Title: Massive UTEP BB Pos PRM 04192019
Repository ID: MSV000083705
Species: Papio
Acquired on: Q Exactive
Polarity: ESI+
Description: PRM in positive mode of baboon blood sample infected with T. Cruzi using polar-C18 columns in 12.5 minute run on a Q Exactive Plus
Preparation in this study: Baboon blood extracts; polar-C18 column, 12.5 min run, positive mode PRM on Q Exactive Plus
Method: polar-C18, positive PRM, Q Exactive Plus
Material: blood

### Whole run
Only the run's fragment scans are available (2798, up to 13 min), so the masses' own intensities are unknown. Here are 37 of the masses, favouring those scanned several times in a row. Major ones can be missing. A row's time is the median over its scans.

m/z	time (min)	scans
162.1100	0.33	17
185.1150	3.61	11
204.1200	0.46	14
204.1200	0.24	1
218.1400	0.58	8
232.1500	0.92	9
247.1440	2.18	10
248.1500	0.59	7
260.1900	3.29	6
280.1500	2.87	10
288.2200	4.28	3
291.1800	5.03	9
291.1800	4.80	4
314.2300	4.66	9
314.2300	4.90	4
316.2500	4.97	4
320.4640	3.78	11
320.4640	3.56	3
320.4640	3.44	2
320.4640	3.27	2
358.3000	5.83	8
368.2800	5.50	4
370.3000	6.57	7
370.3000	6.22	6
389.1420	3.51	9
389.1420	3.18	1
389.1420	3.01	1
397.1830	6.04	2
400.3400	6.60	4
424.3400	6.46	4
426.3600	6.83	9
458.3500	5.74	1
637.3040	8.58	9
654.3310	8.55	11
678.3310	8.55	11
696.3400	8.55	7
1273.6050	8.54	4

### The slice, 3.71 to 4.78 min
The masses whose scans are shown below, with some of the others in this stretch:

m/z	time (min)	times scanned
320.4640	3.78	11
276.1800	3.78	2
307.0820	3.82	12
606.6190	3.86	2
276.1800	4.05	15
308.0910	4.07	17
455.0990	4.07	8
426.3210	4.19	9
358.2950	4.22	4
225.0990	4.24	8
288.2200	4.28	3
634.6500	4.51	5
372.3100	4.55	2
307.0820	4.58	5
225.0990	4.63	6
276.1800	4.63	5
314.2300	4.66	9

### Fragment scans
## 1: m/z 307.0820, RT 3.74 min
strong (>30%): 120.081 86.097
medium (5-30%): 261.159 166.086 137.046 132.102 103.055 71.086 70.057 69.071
Ion formula probably C16H11N4O3+. This spectrum alone may not be enough to confirm it.

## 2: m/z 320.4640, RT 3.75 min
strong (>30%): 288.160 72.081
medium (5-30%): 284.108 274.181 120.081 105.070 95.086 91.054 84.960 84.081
Fragments with one fitting formula: 105.070 C8H9+, 95.086 C7H11+, 91.054 C7H7+, 84.081 C5H10N+, 72.081 C4H10N+.

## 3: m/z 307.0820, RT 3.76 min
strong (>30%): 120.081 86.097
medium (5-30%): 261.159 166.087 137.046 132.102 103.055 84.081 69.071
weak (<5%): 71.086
Ion formula probably C16H11N4O3+. This spectrum alone may not be enough to confirm it.

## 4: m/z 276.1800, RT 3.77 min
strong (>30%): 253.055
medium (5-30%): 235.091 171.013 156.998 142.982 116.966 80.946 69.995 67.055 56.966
Fragments with one fitting formula: 67.055 C5H7+.

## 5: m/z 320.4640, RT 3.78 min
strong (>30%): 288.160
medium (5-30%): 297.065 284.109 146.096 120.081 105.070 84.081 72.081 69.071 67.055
Fragments with one fitting formula: 120.081 C8H10N+, 105.070 C8H9+, 84.081 C5H10N+, 72.081 C4H10N+, 69.071 C5H9+, 67.055 C5H7+.

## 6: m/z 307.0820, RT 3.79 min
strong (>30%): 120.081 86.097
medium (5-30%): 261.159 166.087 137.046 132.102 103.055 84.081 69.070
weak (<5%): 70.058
Fragments with one fitting formula: 120.081 C8H10N+, 103.055 C8H7+, 86.097 C5H12N+, 84.081 C5H10N+, 69.070 C5H9+. Possible markers: 120.081 (phenylalanine immonium), 86.097 (leucine or isoleucine immonium).

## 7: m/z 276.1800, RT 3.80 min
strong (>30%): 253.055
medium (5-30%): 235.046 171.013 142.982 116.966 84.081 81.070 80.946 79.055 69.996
Ion formula probably C13H26NO5+. This spectrum alone may not be enough to confirm it. Some main peaks are unassigned, so the spectrum may be mixed.

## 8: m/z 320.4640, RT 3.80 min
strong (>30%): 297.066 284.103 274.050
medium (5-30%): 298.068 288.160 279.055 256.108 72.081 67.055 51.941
Fragments with one fitting formula: 72.081 C4H10N+, 67.055 C5H7+.

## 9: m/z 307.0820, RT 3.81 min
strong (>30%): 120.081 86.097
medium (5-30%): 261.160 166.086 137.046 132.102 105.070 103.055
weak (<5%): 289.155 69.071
Fragments with one fitting formula: 120.081 C8H10N+, 105.070 C8H9+, 103.055 C8H7+, 86.097 C5H12N+. Possible markers: 120.081 (phenylalanine immonium), 86.097 (leucine or isoleucine immonium).

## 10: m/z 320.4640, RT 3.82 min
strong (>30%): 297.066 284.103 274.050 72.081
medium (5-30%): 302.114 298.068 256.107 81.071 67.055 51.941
Fragments with one fitting formula: 81.071 C6H9+, 72.081 C4H10N+, 67.055 C5H7+.

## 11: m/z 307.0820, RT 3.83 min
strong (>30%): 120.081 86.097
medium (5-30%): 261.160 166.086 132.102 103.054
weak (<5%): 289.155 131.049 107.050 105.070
Fragments with one fitting formula: 120.081 C8H10N+, 103.054 C8H7+, 86.097 C5H12N+. Possible markers: 120.081 (phenylalanine immonium), 86.097 (leucine or isoleucine immonium).

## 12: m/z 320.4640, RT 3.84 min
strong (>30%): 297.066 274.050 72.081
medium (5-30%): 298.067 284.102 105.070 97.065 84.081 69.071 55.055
Fragments with one fitting formula: 105.070 C8H9+, 84.081 C5H10N+, 72.081 C4H10N+, 69.071 C5H9+, 55.055 C4H7+.

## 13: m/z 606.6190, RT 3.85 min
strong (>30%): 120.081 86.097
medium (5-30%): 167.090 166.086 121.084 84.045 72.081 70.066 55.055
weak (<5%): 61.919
Tentative formulas, best first: C40H80NO2+ 0.66. Assuming C40H80NO2+: assigned ions: 120.081 C8H10N+, 86.097 C5H12N+, 84.045 C4H6NO+, 72.081 C4H10N+, 70.066 C4H8N+, 55.055 C4H7+.

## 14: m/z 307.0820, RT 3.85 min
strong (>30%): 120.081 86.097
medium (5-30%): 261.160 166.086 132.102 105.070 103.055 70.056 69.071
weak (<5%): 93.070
Fragments with one fitting formula: 120.081 C8H10N+, 105.070 C8H9+, 103.055 C8H7+, 86.097 C5H12N+, 69.071 C5H9+. Possible markers: 120.081 (phenylalanine immonium), 86.097 (leucine or isoleucine immonium).

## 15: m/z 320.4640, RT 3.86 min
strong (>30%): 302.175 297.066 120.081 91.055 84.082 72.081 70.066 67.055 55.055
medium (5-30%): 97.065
Fragments with one fitting formula: 120.081 C8H10N+, 91.055 C7H7+, 84.082 C5H10N+, 72.081 C4H10N+, 70.066 C4H8N+, 67.055 C5H7+, 55.055 C4H7+. Possible markers: 120.081 (phenylalanine immonium), 91.055 (benzyl or tropylium), 84.082 (lysine or pipecolate immonium).

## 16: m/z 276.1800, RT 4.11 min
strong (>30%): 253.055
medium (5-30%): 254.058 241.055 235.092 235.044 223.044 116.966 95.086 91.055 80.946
Fragments with one fitting formula: 95.086 C7H11+, 91.055 C7H7+.

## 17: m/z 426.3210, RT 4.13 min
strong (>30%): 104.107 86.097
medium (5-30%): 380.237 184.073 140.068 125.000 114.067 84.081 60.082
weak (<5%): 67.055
Tentative formulas, best first: C24H44NO5+ 0.66. Fragments with one fitting formula: 104.107 C5H14NO+, 86.097 C5H12N+, 84.081 C5H10N+, 60.082 C3H10N+. Possible markers: 104.107 (choline).

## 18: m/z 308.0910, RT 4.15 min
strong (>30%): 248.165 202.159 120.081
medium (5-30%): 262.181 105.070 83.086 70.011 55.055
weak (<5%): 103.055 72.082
Fragments with one fitting formula: 120.081 C8H10N+, 105.070 C8H9+, 83.086 C6H11+, 55.055 C4H7+. Possible markers: 120.081 (phenylalanine immonium).

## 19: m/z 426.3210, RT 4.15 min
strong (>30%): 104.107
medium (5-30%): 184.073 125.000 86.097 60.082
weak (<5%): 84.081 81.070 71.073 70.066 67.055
Tentative formulas, best first: C24H44NO5+ 0.63. Fragments with one fitting formula: 104.107 C5H14NO+, 86.097 C5H12N+, 60.082 C3H10N+. Possible markers: 104.107 (choline).

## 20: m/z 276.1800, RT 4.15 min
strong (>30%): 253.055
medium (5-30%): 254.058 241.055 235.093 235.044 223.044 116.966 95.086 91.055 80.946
Ion formula probably C13H26NO5+. This spectrum alone may not be enough to confirm it. Some main peaks are unassigned, so the spectrum may be mixed.

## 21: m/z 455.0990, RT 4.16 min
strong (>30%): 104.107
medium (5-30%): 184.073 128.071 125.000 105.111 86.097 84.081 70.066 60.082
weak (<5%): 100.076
Fragments with one fitting formula: 104.107 C5H14NO+, 86.097 C5H12N+, 84.081 C5H10N+, 70.066 C4H8N+, 60.082 C3H10N+. Possible markers: 104.107 (choline).

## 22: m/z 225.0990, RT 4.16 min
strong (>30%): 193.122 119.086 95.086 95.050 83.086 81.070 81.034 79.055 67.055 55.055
Fragments with one fitting formula: 119.086 C9H11+, 95.086 C7H11+, 83.086 C6H11+, 81.070 C6H9+, 79.055 C6H7+, 67.055 C5H7+, 55.055 C4H7+.

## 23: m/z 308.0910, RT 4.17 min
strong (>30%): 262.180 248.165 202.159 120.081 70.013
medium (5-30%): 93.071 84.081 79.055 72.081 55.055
Fragments with one fitting formula: 120.081 C8H10N+, 93.071 C7H9+, 84.081 C5H10N+, 79.055 C6H7+, 72.081 C4H10N+, 55.055 C4H7+. Possible markers: 120.081 (phenylalanine immonium), 84.081 (lysine or pipecolate immonium).

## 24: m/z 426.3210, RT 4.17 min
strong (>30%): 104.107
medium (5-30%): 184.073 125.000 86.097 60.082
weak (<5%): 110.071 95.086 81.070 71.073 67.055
Fragments with one fitting formula: 104.107 C5H14NO+, 86.097 C5H12N+, 60.082 C3H10N+. Possible markers: 104.107 (choline).

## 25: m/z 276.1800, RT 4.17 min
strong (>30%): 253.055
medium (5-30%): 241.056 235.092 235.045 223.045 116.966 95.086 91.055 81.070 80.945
Ion formula probably C13H26NO5+. This spectrum alone may not be enough to confirm it. Some main peaks are unassigned, so the spectrum may be mixed.

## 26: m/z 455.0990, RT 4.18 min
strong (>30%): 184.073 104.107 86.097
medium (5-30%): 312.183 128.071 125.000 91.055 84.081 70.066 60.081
Fragments with one fitting formula: 104.107 C5H14NO+, 91.055 C7H7+, 86.097 C5H12N+, 84.081 C5H10N+, 70.066 C4H8N+, 60.081 C3H10N+. Possible markers: 104.107 (choline), 84.081 (lysine or pipecolate immonium), 70.066 (proline immonium).

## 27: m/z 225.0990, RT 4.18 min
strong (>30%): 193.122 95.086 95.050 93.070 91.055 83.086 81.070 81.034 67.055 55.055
Fragments with one fitting formula: 95.086 C7H11+, 93.070 C7H9+, 91.055 C7H7+, 83.086 C6H11+, 81.070 C6H9+, 67.055 C5H7+, 55.055 C4H7+. Possible markers: 91.055 (benzyl or tropylium).

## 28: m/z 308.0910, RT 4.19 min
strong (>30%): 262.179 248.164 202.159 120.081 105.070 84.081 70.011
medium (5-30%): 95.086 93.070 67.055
Fragments with one fitting formula: 120.081 C8H10N+, 105.070 C8H9+, 95.086 C7H11+, 93.070 C7H9+, 84.081 C5H10N+, 67.055 C5H7+. Possible markers: 120.081 (phenylalanine immonium), 84.081 (lysine or pipecolate immonium).

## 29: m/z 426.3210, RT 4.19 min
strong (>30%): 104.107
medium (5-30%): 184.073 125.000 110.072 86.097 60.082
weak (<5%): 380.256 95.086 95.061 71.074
Fragments with one fitting formula: 104.107 C5H14NO+, 86.097 C5H12N+, 60.082 C3H10N+. Possible markers: 104.107 (choline).

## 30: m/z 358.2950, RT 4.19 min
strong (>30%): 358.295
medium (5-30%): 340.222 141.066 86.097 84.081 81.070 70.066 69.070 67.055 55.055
Ion formula probably C20H40NO4+.
Assigned peaks: 55.055 C4H7+; 67.055 C5H7+; 69.070 C5H9+; 70.066 C4H8N+; 81.070 C6H9+; 84.081 C5H10N+; 86.097 C5H12N+; 358.295 precursor

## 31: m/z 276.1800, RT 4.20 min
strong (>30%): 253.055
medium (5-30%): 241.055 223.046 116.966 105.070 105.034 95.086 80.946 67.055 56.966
Fragments with one fitting formula: 105.070 C8H9+, 95.086 C7H11+, 67.055 C5H7+.

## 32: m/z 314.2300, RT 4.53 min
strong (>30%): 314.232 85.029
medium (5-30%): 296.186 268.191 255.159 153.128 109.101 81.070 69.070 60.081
Ion formula probably C17H32NO4+.
Assigned peaks: 60.081 C3H10N+; 69.070 C5H9+; 81.070 C6H9+; 85.029 C4H5O2+; 109.101 C8H13+; 153.128 C10H17O+ loss of C7H15NO3; 255.159 C14H23O4+ loss of C3H9N; 268.191 C15H26NO3+ loss of C2H6O; 314.232 precursor

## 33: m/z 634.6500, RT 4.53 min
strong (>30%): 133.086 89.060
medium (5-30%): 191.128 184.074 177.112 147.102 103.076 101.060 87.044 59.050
Fragments with one fitting formula: 89.060 C4H9O2+, 87.044 C4H7O2+, 59.050 C3H7O+. Possible markers: 89.060 (polyethylene glycol unit).

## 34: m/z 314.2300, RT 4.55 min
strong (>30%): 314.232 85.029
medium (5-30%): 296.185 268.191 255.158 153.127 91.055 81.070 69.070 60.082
Ion formula probably C17H32NO4+.
Assigned peaks: 60.082 C3H10N+; 69.070 C5H9+; 81.070 C6H9+; 85.029 C4H5O2+; 91.055 C7H7+; 153.127 C10H17O+ loss of C7H15NO3; 255.158 C14H23O4+ loss of C3H9N; 268.191 C15H26NO3+ loss of C2H6O; 314.232 precursor

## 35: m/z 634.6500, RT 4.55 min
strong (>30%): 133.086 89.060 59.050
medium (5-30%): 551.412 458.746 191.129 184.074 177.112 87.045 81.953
Fragments with one fitting formula: 89.060 C4H9O2+, 87.045 C4H7O2+, 59.050 C3H7O+. Possible markers: 89.060 (polyethylene glycol unit).

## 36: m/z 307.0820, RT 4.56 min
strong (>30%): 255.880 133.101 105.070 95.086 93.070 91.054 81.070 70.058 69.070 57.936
Ion formula probably C16H11N4O3+. This spectrum alone may not be enough to confirm it.

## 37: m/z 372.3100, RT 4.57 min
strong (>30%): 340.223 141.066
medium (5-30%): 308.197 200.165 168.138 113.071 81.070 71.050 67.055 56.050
Ion formula probably C21H42NO4+. This scan alone may not settle the call.

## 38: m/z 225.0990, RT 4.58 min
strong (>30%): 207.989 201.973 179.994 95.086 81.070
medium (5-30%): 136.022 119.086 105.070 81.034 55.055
Fragments with one fitting formula: 119.086 C9H11+, 105.070 C8H9+, 95.086 C7H11+, 81.070 C6H9+, 55.055 C4H7+.

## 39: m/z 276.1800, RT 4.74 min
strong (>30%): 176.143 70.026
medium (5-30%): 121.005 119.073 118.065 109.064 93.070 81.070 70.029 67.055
Ion formula probably C13H26NO5+. This scan alone may not settle the call.
Assigned peaks: 67.055 C5H7+; 70.029 C3H4NO+; 81.070 C6H9+ loss of C7H17NO5; 93.070 C7H9+; 109.064 C7H9O+; 118.065 C8H8N+; 176.143 C12H18N+

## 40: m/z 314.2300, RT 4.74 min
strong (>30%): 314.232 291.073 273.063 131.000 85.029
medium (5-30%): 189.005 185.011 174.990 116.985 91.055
Ion formula probably C17H32NO4+. Some main peaks are unassigned, so the spectrum may be mixed.

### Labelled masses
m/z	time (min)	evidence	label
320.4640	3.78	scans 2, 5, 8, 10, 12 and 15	unknown
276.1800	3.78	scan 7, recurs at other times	tentatively C13H26NO5+ (the spectrum may be mixed) (perhaps background, or a peak's tail)
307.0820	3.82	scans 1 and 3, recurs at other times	tentatively C16H11N4O3+ (perhaps background, or a peak's tail)
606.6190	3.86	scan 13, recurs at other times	unknown (perhaps background, or a peak's tail)
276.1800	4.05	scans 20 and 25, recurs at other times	tentatively C13H26NO5+ (the spectrum may be mixed) (perhaps background, or a peak's tail)
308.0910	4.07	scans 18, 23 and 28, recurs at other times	unknown (perhaps background, or a peak's tail)
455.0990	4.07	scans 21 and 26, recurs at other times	unknown (perhaps background, or a peak's tail)
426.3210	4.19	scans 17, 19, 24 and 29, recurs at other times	unknown (perhaps background, or a peak's tail)
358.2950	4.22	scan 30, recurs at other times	tentatively C20H40NO4+ (perhaps background, or a peak's tail)
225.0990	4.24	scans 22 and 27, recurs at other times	unknown (perhaps background, or a peak's tail)
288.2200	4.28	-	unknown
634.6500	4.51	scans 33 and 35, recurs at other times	unknown (perhaps background, or a peak's tail)
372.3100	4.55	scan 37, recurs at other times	tentatively C21H42NO4+ (perhaps background, or a peak's tail)
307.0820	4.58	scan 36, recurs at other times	tentatively C16H11N4O3+ (perhaps background, or a peak's tail)
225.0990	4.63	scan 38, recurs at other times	unknown (perhaps background, or a peak's tail)
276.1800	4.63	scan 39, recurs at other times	tentatively C13H26NO5+ (perhaps background, or a peak's tail)
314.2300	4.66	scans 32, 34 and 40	tentatively C17H32NO4+